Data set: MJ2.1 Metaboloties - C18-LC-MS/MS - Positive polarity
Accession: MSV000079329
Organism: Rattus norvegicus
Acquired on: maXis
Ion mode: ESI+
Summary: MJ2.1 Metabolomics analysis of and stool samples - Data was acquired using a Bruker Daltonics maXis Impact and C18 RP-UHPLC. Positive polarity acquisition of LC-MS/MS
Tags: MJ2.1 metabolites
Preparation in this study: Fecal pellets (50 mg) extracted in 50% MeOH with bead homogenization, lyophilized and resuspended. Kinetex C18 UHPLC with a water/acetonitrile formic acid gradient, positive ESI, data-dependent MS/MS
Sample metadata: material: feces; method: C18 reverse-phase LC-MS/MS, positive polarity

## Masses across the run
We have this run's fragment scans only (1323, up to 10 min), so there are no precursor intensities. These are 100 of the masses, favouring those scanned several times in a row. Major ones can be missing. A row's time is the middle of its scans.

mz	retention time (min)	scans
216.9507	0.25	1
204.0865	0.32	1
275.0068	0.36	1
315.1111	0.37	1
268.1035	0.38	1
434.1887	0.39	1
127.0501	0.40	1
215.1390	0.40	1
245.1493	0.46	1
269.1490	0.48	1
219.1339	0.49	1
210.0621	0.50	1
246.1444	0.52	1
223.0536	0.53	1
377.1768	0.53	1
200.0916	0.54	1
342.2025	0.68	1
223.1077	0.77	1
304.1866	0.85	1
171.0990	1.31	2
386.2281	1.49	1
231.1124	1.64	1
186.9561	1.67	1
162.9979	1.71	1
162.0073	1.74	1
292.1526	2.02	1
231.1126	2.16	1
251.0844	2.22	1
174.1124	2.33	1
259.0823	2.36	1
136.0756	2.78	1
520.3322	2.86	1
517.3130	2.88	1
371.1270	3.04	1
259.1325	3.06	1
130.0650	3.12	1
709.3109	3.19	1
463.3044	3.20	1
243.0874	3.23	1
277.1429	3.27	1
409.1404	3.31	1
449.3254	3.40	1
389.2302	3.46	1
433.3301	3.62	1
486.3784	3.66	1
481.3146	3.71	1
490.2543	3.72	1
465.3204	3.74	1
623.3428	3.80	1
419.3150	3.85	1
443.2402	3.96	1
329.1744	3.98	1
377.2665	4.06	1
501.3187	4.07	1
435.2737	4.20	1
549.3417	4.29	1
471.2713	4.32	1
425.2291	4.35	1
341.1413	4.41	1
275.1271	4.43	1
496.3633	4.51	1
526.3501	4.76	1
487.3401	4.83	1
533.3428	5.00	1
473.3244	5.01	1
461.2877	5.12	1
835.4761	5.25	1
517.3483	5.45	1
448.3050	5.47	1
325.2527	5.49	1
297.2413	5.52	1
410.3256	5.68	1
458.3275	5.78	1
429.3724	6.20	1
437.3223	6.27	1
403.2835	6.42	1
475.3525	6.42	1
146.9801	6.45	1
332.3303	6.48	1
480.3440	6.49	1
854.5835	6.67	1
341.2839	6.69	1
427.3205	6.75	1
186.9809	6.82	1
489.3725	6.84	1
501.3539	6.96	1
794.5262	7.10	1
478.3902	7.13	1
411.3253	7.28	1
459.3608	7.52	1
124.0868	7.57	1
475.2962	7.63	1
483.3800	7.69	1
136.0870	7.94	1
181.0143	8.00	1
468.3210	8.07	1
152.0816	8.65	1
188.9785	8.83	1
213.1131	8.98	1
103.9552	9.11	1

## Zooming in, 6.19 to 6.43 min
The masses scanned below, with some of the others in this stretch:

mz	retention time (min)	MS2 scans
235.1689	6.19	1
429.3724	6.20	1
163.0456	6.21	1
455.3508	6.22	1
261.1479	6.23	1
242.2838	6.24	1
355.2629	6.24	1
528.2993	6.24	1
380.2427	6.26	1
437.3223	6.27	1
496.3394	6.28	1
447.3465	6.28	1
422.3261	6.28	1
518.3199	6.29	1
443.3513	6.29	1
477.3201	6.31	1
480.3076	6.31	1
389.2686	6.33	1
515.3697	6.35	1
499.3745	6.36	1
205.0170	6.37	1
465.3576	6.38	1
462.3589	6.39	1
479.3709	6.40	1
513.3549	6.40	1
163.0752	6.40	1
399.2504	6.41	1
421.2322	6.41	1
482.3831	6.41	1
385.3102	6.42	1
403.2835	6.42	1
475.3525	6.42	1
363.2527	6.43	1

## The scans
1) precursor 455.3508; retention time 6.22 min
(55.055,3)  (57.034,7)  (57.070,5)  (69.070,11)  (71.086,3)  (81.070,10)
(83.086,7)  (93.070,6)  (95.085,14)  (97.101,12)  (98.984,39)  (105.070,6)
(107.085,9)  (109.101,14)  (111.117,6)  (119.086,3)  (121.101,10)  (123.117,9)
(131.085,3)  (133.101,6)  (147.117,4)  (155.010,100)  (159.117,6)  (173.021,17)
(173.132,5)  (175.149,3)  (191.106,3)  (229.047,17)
Ion formula probably C30H47O3+. This scan alone may not settle the call. Much of the strong signal is not assigned to this ion.

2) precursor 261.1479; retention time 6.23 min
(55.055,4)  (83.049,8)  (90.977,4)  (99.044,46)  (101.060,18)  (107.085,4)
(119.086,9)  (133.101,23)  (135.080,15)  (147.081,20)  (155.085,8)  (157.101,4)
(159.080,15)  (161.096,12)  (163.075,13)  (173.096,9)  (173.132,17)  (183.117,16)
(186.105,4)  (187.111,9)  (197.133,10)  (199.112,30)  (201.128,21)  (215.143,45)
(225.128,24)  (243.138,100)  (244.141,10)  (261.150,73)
Ion formula C16H21O3+; adduct and structure open.

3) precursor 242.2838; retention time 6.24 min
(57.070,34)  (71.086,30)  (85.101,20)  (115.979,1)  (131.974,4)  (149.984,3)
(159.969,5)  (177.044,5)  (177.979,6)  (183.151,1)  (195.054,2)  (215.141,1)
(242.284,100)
Peaks explained: 85.101 C6H13+, 71.086 C5H11+, 57.070 C4H9+. Ion formula C16H36N+; adduct and structure open. Class: Organonitrogen compounds.

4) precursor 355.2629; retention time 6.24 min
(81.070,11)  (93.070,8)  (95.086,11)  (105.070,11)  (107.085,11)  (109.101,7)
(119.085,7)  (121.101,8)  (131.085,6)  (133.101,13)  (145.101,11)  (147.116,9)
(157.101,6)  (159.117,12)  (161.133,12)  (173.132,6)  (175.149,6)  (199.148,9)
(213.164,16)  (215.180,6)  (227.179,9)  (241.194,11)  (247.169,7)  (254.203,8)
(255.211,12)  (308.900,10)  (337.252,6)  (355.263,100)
Assigned ions: 255.211 C19H27+, 213.164 C16H21+, 161.133 C12H17+, 159.117 C12H15+, 133.101 C10H13+, 105.070 C8H9+. Ion formula C24H35O2+; adduct and structure open. Class: Steroids and steroid derivatives.

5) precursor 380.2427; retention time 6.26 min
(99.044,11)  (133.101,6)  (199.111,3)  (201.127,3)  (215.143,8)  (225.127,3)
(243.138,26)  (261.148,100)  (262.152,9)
C21H34NO5+; most likely C21H30O5 as [M+NH4]+. No structure assigned.

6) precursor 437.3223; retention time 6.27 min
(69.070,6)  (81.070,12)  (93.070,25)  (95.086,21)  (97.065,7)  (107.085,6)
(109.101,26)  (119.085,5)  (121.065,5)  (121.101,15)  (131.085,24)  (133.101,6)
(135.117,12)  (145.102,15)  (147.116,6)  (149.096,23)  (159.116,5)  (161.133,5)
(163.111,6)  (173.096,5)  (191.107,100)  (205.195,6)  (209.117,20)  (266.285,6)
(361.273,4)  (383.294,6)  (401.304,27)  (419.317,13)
Low-mass fragments fit 149.096 C10H13O+, 131.085 C10H11+, 109.101 C8H13+, 95.086 C7H11+, 93.070 C7H9+. Formula: undetermined. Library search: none.

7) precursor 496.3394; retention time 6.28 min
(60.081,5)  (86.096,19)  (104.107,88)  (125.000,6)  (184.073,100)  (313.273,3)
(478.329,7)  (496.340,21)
lysophosphatidylcholine; LPC 16:0; C24H50NO7P; [M+H]+.

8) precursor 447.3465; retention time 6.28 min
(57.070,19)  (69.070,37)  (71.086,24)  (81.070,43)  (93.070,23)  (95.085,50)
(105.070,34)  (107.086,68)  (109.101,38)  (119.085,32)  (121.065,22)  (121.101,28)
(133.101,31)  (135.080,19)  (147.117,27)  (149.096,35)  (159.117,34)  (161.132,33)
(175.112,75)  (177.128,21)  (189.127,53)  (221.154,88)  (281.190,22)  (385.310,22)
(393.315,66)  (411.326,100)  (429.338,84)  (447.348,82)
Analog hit: cholestan-6-oxo-3,5-diol (LMST01010126) | CC(C)CCCC(C)C1CCC2C3CC(=O)C4(O)CC(O)CCC4(C)C3CCC12C | [M+H]+ | delta +27.9949 | +CO. Formula C28H46O4, [M+H]+. The formula is firmer than the structure.

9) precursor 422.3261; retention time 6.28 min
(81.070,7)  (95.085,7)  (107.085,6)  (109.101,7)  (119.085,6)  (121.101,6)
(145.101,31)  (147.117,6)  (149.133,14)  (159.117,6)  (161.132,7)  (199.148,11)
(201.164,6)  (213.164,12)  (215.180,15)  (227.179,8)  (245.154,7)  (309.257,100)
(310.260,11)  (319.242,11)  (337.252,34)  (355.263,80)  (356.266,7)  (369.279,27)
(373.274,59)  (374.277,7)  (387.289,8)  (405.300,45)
Ion formula C25H44NO4+; adduct and structure open. Class: Steroids and steroid derivatives.

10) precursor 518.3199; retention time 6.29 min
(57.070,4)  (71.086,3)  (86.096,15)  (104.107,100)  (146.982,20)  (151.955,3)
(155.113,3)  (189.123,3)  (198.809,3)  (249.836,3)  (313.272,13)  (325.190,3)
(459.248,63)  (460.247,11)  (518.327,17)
Appears at about the same time as scan 7, and together they fit one molecule, C24H50NO7P, as [M+H]+ there and [M+Na]+ here. Losses: C3H9N (trimethylamine) to 459.248. Characteristic ions: 104.107 choline. [M+Na]+ of LPC 16:0, C24H50NO7P; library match, given at the level the spectrum supports. Class: lysophosphatidylcholine.

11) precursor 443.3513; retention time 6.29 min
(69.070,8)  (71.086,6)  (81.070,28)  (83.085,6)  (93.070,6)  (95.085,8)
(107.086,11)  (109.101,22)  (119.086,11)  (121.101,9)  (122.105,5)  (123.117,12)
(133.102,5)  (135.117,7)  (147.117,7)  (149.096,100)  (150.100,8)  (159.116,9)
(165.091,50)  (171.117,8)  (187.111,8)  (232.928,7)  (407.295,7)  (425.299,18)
Ion formula C29H47O3+; adduct and structure open. Class: Prenol lipids.

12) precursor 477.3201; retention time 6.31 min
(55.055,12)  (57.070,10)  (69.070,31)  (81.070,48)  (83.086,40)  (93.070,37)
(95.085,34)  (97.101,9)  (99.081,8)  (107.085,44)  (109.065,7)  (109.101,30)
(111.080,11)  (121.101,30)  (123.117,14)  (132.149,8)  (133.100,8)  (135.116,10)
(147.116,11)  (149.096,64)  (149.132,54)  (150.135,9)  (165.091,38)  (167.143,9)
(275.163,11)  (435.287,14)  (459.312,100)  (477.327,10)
Assigned ions: 459.312 C28H43O5+, 149.132 C11H17+, 149.096 C10H13O+, 81.070 C6H9+. Ion formula probably C28H45O6+.

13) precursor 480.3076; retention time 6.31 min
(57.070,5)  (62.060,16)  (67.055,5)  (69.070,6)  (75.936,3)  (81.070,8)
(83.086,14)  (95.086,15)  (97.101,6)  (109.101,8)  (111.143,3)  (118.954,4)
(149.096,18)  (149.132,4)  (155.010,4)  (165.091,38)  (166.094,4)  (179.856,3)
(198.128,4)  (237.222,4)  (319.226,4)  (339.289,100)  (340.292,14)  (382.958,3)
lysophosphatidylethanolamine; LPE 18:1; C23H46NO7P; [M+H]+. The chain is known only by its carbons and double bonds.

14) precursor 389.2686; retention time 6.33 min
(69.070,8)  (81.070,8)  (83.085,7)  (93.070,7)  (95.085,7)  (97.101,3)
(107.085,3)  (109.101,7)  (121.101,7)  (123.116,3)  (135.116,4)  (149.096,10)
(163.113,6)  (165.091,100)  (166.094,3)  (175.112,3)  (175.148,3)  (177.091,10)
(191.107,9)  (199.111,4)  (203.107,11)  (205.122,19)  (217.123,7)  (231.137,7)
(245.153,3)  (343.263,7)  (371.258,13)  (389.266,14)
Fragment formulas: 371.258 C24H35O3+, 205.122 C13H17O2+, 203.107 C13H15O2+, 177.091 C11H13O2+, 165.091 C10H13O2+, 149.096 C10H13O+. Ion formula C24H37O4+; adduct and structure open. Class: Prenol lipids.

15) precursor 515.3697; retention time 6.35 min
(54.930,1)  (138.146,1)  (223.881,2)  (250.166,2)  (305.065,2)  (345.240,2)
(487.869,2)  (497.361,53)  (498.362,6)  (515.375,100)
Losses from the precursor: H2O to 497.361. Ranked ion formulas (unconfirmed): C30H52NaO5+, score 0.92. The first would be C30H52O5 as [M+Na]+. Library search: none.

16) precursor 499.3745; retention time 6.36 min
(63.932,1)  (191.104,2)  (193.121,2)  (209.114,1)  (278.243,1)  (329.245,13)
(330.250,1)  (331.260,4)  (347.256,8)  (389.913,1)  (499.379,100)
Ranked ion formulas (unconfirmed): C30H52NaO4+, score 0.09. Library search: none.

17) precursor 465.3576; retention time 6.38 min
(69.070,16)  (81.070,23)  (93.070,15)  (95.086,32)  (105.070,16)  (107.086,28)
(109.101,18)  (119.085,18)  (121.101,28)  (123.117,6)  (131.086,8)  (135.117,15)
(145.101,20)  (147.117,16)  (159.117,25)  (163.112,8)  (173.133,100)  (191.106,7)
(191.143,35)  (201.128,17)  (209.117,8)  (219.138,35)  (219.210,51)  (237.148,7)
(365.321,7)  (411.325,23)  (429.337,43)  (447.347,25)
Fragments: 219.210 C16H27+, 173.133 C13H17+. Ion formula C28H49O5+; adduct and structure open.

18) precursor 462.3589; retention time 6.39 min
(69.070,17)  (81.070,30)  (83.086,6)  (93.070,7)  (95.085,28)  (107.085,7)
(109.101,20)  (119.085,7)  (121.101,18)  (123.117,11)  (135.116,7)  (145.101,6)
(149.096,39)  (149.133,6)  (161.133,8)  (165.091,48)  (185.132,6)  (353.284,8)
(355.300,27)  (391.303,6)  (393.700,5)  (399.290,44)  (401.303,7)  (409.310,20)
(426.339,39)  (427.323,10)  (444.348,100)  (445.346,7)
Ion formula C28H48NO4+; adduct and structure open.

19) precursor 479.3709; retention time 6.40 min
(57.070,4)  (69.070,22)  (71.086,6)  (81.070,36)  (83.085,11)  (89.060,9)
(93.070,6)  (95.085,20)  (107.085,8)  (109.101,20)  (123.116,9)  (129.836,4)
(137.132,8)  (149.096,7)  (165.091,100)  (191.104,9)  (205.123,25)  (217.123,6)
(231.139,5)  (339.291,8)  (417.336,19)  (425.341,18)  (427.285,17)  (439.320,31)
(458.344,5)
C29H51O5+; most likely C29H50O5 as [M+H]+. No structure assigned. Class: Prenol lipids.

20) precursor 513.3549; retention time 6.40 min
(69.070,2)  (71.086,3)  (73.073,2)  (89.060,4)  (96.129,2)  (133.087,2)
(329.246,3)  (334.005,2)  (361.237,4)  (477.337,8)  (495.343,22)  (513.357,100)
Fragment formulas: 495.343 C30H48NaO4+, 361.237 C22H33O4+, 71.086 C5H11+. Ion formula probably C30H50NaO5+.

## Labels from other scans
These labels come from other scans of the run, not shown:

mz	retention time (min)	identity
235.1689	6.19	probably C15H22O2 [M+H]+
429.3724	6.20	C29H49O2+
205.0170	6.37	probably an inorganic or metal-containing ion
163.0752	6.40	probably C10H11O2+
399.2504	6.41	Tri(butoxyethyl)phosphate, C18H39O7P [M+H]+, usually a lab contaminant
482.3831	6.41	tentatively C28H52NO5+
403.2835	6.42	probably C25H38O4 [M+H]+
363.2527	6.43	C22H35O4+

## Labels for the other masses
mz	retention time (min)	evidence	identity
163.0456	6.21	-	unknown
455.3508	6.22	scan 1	tentatively C30H47O3+ (the spectrum may be mixed)
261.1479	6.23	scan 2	C16H21O3+
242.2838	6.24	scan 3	C16H36N+
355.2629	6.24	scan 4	C24H35O2+
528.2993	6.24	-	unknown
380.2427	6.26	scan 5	probably C21H30O5 [M+NH4]+
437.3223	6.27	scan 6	unknown
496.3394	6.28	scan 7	LPC 16:0, C24H50NO7P [M+H]+
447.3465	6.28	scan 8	probably C28H46O4 [M+H]+
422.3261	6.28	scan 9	C25H44NO4+
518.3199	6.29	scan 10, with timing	probably [M+Na]+ of the molecule that gives 496.3394 (LPC 16:0)
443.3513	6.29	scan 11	C29H47O3+
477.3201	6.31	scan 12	tentatively C28H45O6+
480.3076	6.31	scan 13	LPE 18:1, C23H46NO7P [M+H]+
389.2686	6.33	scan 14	C24H37O4+
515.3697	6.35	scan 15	unknown
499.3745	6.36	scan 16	unknown
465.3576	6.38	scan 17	C28H49O5+
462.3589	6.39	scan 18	C28H48NO4+
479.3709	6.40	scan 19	probably C29H50O5 [M+H]+
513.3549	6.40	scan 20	tentatively C30H50NaO5+
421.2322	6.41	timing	probably [M+Na]+ of the molecule that gives 399.2504 (Tri(butoxyethyl)phosphate), usually a lab contaminant
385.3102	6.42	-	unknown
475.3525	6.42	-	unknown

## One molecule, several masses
- At 6.28 min, 2 masses probably come from one molecule, LPC 16:0 (C24H50NO7P): 496.3394 [M+H]+ and 518.3199 [M+Na]+.
- At 6.41 min, 2 masses probably come from one molecule, Tri(butoxyethyl)phosphate (C18H39O7P), usually a lab contaminant: 399.2504 [M+H]+ and 421.2322 [M+Na]+.